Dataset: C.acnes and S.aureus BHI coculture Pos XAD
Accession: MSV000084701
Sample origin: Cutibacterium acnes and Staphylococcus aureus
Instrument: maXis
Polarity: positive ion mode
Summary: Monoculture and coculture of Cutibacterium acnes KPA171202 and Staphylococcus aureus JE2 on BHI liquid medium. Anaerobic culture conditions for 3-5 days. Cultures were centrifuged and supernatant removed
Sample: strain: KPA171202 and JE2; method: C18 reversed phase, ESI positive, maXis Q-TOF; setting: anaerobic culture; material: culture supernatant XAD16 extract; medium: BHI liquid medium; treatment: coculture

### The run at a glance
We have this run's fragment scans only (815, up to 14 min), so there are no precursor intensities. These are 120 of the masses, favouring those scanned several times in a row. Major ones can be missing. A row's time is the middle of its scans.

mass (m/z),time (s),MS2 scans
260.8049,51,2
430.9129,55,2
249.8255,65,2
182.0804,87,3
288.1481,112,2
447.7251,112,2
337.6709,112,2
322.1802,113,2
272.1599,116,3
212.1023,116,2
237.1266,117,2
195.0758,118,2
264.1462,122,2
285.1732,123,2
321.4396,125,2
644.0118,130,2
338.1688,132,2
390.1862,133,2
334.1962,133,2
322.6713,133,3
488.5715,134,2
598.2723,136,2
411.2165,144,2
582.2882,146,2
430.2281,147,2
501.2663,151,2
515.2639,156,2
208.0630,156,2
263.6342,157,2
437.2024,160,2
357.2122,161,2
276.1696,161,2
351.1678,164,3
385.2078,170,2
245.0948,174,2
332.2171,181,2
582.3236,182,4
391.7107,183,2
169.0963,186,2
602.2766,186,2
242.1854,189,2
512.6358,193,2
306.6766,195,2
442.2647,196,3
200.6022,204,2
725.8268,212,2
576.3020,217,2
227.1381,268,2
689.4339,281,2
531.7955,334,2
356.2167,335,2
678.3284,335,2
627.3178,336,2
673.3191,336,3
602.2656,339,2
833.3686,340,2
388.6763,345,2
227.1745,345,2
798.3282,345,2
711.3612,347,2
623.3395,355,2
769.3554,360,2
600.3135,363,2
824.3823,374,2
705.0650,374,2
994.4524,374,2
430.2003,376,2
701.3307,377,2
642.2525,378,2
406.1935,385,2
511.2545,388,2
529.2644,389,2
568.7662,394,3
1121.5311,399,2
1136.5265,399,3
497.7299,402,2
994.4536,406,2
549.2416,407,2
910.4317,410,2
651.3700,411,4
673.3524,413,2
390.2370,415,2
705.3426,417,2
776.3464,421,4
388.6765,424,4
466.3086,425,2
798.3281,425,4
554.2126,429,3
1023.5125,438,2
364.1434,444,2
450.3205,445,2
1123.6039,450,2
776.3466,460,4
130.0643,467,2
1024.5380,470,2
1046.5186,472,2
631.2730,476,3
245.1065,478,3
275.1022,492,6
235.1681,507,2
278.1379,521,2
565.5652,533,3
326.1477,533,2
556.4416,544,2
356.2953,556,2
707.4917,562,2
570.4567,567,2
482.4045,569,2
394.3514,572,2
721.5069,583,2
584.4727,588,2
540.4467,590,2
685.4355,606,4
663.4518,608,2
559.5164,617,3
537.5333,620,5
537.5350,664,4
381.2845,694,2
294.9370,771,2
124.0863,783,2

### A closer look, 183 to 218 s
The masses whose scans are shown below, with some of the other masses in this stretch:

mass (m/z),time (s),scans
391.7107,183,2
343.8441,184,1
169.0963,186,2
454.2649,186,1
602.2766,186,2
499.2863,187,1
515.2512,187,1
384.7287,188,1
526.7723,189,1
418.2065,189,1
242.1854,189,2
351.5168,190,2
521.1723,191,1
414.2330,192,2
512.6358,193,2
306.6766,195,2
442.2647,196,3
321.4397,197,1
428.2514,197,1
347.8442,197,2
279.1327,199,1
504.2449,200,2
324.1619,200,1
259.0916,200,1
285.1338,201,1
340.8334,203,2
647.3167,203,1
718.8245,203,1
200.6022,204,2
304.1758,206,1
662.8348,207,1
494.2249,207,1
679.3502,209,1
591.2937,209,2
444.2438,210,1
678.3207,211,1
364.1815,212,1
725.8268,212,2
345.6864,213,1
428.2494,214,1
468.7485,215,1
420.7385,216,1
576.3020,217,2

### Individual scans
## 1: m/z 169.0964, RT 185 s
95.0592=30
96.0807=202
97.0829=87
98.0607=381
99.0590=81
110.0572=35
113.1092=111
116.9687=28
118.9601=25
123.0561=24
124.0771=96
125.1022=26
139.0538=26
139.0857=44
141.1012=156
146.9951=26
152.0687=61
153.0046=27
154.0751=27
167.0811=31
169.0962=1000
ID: C8H13N2O2+; most likely C8H12N2O2 as [M+H]+. No structure assigned. A better scan would help confirm this.
Peaks: 95.0592: C5H7N2+ (loss of C3H6O2); 96.0807: C6H10N+ (loss of C2H3NO2); 98.0607: C5H8NO+ (loss of C3H5NO); 139.0857: C7H11N2O+ (loss of CH2O); 141.1012: C7H13N2O+ (loss of CO); 169.0962: C8H13N2O2+ (precursor)
Ranked candidates for C8H12N2O2 [M+H]+: Cyclo(-Ala-Pro), CC1N=C(O)C2CCCN2C1=O (47%); 3-methyl-6-propan-2-ylidenepiperazine-2,5-dione, CC(C)=C1NC(=O)C(C)NC1=O (8%); CC1C(=O)NC(=O)C2CCCN12 (3%); other (42%)

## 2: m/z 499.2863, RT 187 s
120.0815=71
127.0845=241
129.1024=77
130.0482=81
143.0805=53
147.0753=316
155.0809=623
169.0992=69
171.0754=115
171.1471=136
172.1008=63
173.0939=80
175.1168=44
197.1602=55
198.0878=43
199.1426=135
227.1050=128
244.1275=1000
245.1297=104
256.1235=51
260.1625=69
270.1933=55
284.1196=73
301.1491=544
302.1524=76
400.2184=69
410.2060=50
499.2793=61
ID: C22H39N6O7+; most likely C22H38N6O7 as [M+H]+. No structure assigned. Class: Polypeptides.
Peaks: 129.1024: C6H13N2O+; 143.0805: C6H11N2O2+; 147.0753: C5H11N2O3+; 155.0809: C7H11N2O2+; 171.0754: C7H11N2O3+; 199.1426: C10H19N2O2+; 227.1050: C15H15O2+; 244.1275: C10H18N3O4+; 256.1235: C6H18N5O6+; 284.1196: C7H18N5O7+; 301.1491: C12H21N4O5+; 400.2184: C17H30N5O6+ (loss of C5H9NO)
Ranked candidates for C22H38N6O7 [M+H]+: CC(C)C(N)C(=O)NC(C(=O)NCC(=O)N1CCCC1C(=O)NC(CCC(N)=O)C(=O)O)C(C)C (in silico) (17%); other (83%)

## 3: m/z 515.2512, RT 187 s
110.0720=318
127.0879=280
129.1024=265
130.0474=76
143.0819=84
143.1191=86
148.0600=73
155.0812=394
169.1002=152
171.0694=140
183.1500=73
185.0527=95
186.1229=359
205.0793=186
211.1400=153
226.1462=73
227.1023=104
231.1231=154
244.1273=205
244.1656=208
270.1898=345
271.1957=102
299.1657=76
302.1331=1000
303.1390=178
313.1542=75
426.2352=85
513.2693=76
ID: Fragments with one fitting formula: 169.1002 C13H13+, 129.1024 C6H13N2O+.

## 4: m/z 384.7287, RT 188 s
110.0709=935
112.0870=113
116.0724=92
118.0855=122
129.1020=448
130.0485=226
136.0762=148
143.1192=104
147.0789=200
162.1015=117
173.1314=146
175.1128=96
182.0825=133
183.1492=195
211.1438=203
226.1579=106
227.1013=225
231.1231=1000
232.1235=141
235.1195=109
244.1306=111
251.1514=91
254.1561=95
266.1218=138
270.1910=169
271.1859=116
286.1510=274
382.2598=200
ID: Fragments with one fitting formula: 173.1314 C13H17+, 162.1015 C9H12N3+, 136.0762 C8H10NO+, 118.0855 C5H12NO2+.

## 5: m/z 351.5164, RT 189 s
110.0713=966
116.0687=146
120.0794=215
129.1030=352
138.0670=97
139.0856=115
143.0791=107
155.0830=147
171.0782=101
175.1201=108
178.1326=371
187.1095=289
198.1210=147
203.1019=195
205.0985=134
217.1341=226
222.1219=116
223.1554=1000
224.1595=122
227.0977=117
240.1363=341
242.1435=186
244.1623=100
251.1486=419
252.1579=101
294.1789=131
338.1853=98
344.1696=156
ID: No annotation.

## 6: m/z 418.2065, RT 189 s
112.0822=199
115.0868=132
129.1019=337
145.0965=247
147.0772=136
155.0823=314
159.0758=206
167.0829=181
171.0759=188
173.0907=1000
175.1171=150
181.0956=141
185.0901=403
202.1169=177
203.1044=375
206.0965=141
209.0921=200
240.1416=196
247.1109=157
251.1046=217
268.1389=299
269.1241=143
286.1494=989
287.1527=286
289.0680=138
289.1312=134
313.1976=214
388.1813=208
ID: Fragments with one fitting formula: 171.0759 C7H11N2O3+, 159.0758 C6H11N2O3+, 145.0965 C6H13N2O2+, 115.0868 C5H11N2O+.

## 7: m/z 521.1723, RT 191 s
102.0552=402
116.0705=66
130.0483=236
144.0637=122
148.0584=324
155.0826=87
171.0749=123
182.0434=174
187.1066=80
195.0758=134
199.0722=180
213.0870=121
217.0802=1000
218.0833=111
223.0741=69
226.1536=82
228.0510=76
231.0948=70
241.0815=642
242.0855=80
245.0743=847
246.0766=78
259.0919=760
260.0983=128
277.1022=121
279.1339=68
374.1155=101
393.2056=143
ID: C19H29N4O13+; most likely C19H28N4O13 as [M+H]+. No structure assigned.
Peaks: 102.0552: C4H8NO2+; 116.0705: C5H10NO2+; 171.0749: C7H11N2O3+; 182.0434: C8H8NO4+; 187.1066: C8H15N2O3+; 195.0758: C9H11N2O3+; 199.0722: C11H9N3O+•; 213.0870: C9H13N2O4+; 217.0802: C8H13N2O5+; 223.0741: C15H11O2+; 226.1536: C11H20N3O2+; 241.0815: C10H13N2O5+; 259.0919: C10H15N2O6+; 260.0983: C7H18NO9+; 277.1022: C10H17N2O7+; 279.1339: C14H19N2O4+
Ranked candidates for C19H28N4O13 [M+H]+: NC(CC(=O)O)C(=O)NC(CCC(=O)O)C(=O)NC(CCC(=O)O)C(=O)NC(CCC(=O)O)C(=O)O (in silico) (9%); NC(CC(=O)O)C(=O)NC(CCC(=O)O)C(=O)NC(CCC(=O)NC(CCC(=O)O)C(=O)O)C(=O)O (in silico) (3%); other (88%)

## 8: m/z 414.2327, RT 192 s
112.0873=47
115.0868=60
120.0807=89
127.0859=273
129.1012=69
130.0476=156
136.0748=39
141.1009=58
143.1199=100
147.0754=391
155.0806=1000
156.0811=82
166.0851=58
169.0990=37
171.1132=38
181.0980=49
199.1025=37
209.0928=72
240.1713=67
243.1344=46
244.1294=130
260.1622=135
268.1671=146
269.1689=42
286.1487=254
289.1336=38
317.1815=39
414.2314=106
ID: Tentatively CC(C)CC(NC(=O)CNC(=O)C1CCCN1)C(=O)NC(CCC(N)=O)C(=O)O or a related isomer (C18H31N5O6, [M+H]+). Class: Polypeptides.
Peaks: 112.0873: C5H10N3+; 115.0868: C5H11N2O+; 120.0807: C8H10N+; 127.0859: C6H11N2O+; 129.1012: C6H13N2O+; 147.0754: C5H11N2O3+; 155.0806: C7H11N2O2+; 166.0851: C9H12NO2+; 243.1344: C11H19N2O4+; 244.1294: C10H18N3O4+; 286.1487: C11H20N5O4+; 414.2314: C18H32N5O6+ (precursor)
Ranked candidates for C18H31N5O6 [M+H]+: CC(C)CC(NC(=O)CNC(=O)C1CCCN1)C(=O)NC(CCC(N)=O)C(=O)O (19%); CCC(C)C(NC(=O)CNC(=O)C1CCCN1)C(=O)NC(CCC(N)=O)C(=O)O (in silico) (5%); other (76%)

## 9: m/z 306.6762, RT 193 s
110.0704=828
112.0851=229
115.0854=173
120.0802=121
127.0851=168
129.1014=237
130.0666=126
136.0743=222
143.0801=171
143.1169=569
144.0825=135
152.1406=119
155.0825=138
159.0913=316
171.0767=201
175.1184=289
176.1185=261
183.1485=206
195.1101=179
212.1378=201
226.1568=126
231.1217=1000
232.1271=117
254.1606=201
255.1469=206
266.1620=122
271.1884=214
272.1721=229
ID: No annotation.

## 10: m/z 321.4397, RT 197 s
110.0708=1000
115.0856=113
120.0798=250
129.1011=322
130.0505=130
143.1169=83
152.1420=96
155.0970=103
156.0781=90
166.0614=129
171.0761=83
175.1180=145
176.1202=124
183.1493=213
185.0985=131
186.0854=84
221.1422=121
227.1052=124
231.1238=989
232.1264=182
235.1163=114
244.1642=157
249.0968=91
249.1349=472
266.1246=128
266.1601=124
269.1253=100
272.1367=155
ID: Fragments with one fitting formula: 120.0798 C8H10N+, 115.0856 C5H11N2O+, 110.0708 C5H8N3+. Commonly read as 120.0798 (phenylalanine immonium), 110.0708 (histidine immonium), though other structures fit.

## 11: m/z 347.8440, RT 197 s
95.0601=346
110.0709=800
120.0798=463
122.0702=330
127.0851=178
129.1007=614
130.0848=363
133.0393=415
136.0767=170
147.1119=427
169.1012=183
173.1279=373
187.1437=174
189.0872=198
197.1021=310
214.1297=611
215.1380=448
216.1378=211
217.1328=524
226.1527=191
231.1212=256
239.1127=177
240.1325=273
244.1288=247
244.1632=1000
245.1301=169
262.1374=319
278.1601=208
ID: Fragments with one fitting formula: 147.1119 C6H15N2O2+, 122.0702 C6H8N3+, 120.0798 C8H10N+, 95.0601 C5H7N2+. Commonly read as 120.0798 (phenylalanine immonium), though other structures fit.

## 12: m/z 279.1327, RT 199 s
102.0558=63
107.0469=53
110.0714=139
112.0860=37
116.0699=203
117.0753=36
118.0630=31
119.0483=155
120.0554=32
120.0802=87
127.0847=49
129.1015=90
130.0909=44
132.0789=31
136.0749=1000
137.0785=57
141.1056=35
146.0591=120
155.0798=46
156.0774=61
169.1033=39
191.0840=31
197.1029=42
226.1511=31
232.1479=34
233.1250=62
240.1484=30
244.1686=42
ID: Tentatively tyrosyl-proline, NC(Cc1ccc(O)cc1)C(=O)N1CCCC1C(=O)O or a related isomer (C14H18N2O4, [M+H]+). Class: Carboxylic acids and derivatives.
Peaks: 116.0699: C5H10NO2+; 119.0483: C8H7O+; 120.0802: C8H10N+; 129.1015: C6H13N2O+; 136.0749: C8H10NO+; 146.0591: C9H8NO+
Ranked candidates for C14H18N2O4 [M+H]+: tyrosyl-proline, NC(Cc1ccc(O)cc1)C(=O)N1CCCC1C(=O)O (49%); other (51%)

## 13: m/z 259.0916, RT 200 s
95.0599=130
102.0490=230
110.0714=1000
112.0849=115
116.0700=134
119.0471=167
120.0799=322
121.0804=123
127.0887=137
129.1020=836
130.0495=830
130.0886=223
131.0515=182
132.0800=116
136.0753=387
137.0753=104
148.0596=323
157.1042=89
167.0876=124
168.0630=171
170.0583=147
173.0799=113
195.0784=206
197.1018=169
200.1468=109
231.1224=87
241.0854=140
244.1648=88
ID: Ion formula probably C10H15N2O6+. Class: Carboxylic acids and derivatives.
Peaks: 95.0599: C5H7N2+; 116.0700: C5H10NO2+; 120.0799: C8H10N+; 129.1020: C6H13N2O+; 130.0495: C5H8NO3+; 132.0800: C9H10N+; 136.0753: C8H10NO+; 148.0596: C5H10NO4+; 173.0799: C8H13O4+ (loss of C2H2N2O2)

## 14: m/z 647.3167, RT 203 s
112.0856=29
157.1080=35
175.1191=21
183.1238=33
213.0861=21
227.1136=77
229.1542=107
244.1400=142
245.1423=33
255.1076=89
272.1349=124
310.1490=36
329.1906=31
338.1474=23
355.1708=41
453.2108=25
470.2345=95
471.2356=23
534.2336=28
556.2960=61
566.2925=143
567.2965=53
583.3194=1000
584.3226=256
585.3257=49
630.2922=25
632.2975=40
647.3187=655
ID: Ion formula probably C26H47N8O9S+.
Peaks: 227.1136: C9H15N4O3+; 229.1542: C11H21N2O3+; 244.1400: C9H18N5O3+; 647.3187: C26H47N8O9S+ (precursor)

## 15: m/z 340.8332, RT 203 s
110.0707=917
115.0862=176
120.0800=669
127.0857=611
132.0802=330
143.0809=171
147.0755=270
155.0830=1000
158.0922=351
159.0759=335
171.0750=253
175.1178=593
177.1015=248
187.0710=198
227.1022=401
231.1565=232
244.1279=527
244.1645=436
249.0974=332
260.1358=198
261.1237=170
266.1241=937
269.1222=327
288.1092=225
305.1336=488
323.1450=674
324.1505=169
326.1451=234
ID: Fragments with one fitting formula: 132.0802 C9H10N+, 120.0800 C8H10N+, 115.0862 C5H11N2O+, 110.0707 C5H8N3+. Commonly read as 120.0800 (phenylalanine immonium), 110.0707 (histidine immonium), though other structures fit.

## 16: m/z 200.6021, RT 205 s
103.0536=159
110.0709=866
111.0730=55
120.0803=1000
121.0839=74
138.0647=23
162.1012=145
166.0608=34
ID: Not annotated.

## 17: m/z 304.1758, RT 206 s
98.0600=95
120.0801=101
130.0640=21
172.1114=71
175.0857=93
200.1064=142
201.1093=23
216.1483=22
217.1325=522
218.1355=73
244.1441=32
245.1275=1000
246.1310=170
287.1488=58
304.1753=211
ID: [M+H]+ of C15H21N5O2; probably N=C(N)NCCCC1NC(=O)C(Cc2ccccc2)NC1=O or a near isomer. Class: Carboxylic acids and derivatives.
Peaks: 98.0600: C5H8NO+; 120.0801: C8H10N+; 172.1114: C12H14N+; 175.0857: C10H11N2O+; 200.1064: C13H14NO+; 217.1325: C13H17N2O+ (loss of C2H5N3O); 245.1275: C14H17N2O2+ (loss of CH5N3); 287.1488: C15H19N4O2+ (loss of NH3); 304.1753: C15H22N5O2+ (precursor)

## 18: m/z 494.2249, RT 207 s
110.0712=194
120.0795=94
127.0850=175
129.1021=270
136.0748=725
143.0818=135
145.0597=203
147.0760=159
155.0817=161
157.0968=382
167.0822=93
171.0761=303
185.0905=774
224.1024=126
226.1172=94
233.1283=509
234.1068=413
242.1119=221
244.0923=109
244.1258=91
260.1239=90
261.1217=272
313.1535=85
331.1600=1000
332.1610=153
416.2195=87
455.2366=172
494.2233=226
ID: Tentatively CC(NC(=O)CNC(=O)C(CO)NC(=O)C1CCCN1C(=O)C(N)Cc1ccc(O)cc1)C(=O)O or a related isomer (C22H31N5O8, [M+H]+).
Peaks: 110.0712: C5H8N3+; 120.0795: C8H10N+; 129.1021: C6H13N2O+; 136.0748: C8H10NO+; 143.0818: C6H11N2O2+; 145.0597: C5H9N2O3+; 147.0760: C5H11N2O3+; 155.0817: C7H11N2O2+; 157.0968: C7H13N2O2+; 171.0761: C7H11N2O3+; 224.1024: C10H14N3O3+; 226.1172: C10H16N3O3+; 233.1283: C13H17N2O2+; 234.1068: C8H16N3O5+; 242.1119: C10H16N3O4+; 244.0923: C9H14N3O5+; 244.1258: C5H18N5O6+; 260.1239: C10H18N3O5+; 261.1217: C14H17N2O3+; 313.1535: C18H21N2O3+; 331.1600: C13H23N4O6+; 494.2233: C22H32N5O8+ (precursor)

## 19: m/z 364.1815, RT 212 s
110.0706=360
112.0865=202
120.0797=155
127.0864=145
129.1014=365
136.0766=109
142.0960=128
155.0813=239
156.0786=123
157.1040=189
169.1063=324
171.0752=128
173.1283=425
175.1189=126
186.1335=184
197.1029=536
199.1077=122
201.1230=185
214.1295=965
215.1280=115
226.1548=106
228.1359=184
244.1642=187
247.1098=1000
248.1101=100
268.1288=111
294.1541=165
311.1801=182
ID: Fragments with one fitting formula: 171.0752 C7H11N2O3+, 127.0864 C6H11N2O+, 120.0797 C8H10N+, 110.0706 C5H8N3+. Commonly read as 120.0797 (phenylalanine immonium), 110.0706 (histidine immonium), though other structures fit.

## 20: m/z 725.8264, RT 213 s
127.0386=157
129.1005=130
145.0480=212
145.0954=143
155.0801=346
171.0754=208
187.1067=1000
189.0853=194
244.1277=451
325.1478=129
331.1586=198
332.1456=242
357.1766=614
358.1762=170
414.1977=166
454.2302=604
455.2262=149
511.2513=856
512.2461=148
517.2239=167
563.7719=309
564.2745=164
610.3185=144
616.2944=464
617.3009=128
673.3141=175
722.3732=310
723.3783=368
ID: Mass differences fit C6H10O5 to 563.7719. Fragments with one fitting formula: 171.0754 C7H11N2O3+.

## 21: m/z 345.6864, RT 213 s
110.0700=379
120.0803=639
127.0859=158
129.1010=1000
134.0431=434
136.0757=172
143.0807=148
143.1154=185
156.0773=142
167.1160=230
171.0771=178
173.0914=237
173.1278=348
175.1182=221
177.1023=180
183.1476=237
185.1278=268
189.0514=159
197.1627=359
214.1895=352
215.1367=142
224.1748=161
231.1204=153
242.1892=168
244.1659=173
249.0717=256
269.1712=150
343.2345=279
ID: Fragments with one fitting formula: 143.0807 C6H11N2O2+, 136.0757 C8H10NO+, 120.0803 C8H10N+. Commonly read as 136.0757 (tyrosine immonium), 120.0803 (phenylalanine immonium), though other structures fit.

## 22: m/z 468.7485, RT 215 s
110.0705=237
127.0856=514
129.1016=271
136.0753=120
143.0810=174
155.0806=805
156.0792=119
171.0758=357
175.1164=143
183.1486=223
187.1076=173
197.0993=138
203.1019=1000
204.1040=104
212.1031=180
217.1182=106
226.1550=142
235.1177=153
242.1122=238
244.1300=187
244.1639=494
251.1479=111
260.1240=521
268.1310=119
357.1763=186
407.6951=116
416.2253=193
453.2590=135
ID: Fragments with one fitting formula: 171.0758 C7H11N2O3+, 143.0810 C6H11N2O2+, 110.0705 C5H8N3+. Commonly read as 110.0705 (histidine immonium), though other structures fit.

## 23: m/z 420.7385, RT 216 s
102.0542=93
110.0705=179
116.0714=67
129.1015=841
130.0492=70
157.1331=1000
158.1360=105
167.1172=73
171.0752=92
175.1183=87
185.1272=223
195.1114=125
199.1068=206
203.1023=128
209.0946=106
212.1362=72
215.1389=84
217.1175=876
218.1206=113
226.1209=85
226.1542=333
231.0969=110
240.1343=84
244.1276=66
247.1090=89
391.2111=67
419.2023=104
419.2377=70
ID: Fragments with one fitting formula: 171.0752 C7H11N2O3+, 130.0492 C5H8NO3+, 110.0705 C5H8N3+, 102.0542 C4H8NO2+. Commonly read as 110.0705 (histidine immonium), though other structures fit.

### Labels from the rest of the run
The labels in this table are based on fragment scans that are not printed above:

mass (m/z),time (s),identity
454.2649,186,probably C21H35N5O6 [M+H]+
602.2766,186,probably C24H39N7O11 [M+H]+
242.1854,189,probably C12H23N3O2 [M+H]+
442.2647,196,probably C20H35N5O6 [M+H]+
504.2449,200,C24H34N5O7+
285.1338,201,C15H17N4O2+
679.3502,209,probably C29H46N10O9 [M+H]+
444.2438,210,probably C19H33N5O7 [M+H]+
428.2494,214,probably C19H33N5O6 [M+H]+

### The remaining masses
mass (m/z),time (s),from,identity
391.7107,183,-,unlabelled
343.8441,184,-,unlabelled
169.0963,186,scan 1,probably C8H12N2O2 [M+H]+
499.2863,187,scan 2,probably C22H38N6O7 [M+H]+
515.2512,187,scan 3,unlabelled
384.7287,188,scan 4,unlabelled
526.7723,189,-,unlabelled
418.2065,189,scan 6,unlabelled
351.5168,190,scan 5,unlabelled
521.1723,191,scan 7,probably C19H28N4O13 [M+H]+
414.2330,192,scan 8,"tentatively CC(C)CC(NC(=O)CNC(=O)C1CCCN1)C(=O)NC(CCC(N)=O)C(=O)O or an isomer, C18H31N5O6 [M+H]+"
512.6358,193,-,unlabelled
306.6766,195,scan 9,unlabelled
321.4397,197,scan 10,unlabelled
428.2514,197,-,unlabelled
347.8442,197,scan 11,unlabelled
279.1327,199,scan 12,"tentatively tyrosyl-proline or an isomer, C14H18N2O4 [M+H]+"
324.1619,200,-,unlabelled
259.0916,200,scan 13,tentatively C10H15N2O6+
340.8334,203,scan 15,unlabelled
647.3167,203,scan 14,tentatively C26H47N8O9S+
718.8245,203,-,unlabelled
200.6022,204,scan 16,unlabelled
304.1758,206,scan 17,"likely N=C(N)NCCCC1NC(=O)C(Cc2ccccc2)NC1=O or an isomer, C15H21N5O2 [M+H]+"
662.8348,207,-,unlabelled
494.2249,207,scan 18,"tentatively CC(NC(=O)CNC(=O)C(CO)NC(=O)C1CCCN1C(=O)C(N)Cc1ccc(O)cc1)C(=O)O or an isomer, C22H31N5O8 [M+H]+"
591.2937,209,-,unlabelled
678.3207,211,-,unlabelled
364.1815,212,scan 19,unlabelled
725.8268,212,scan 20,unlabelled
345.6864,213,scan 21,unlabelled
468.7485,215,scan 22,unlabelled
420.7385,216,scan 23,unlabelled
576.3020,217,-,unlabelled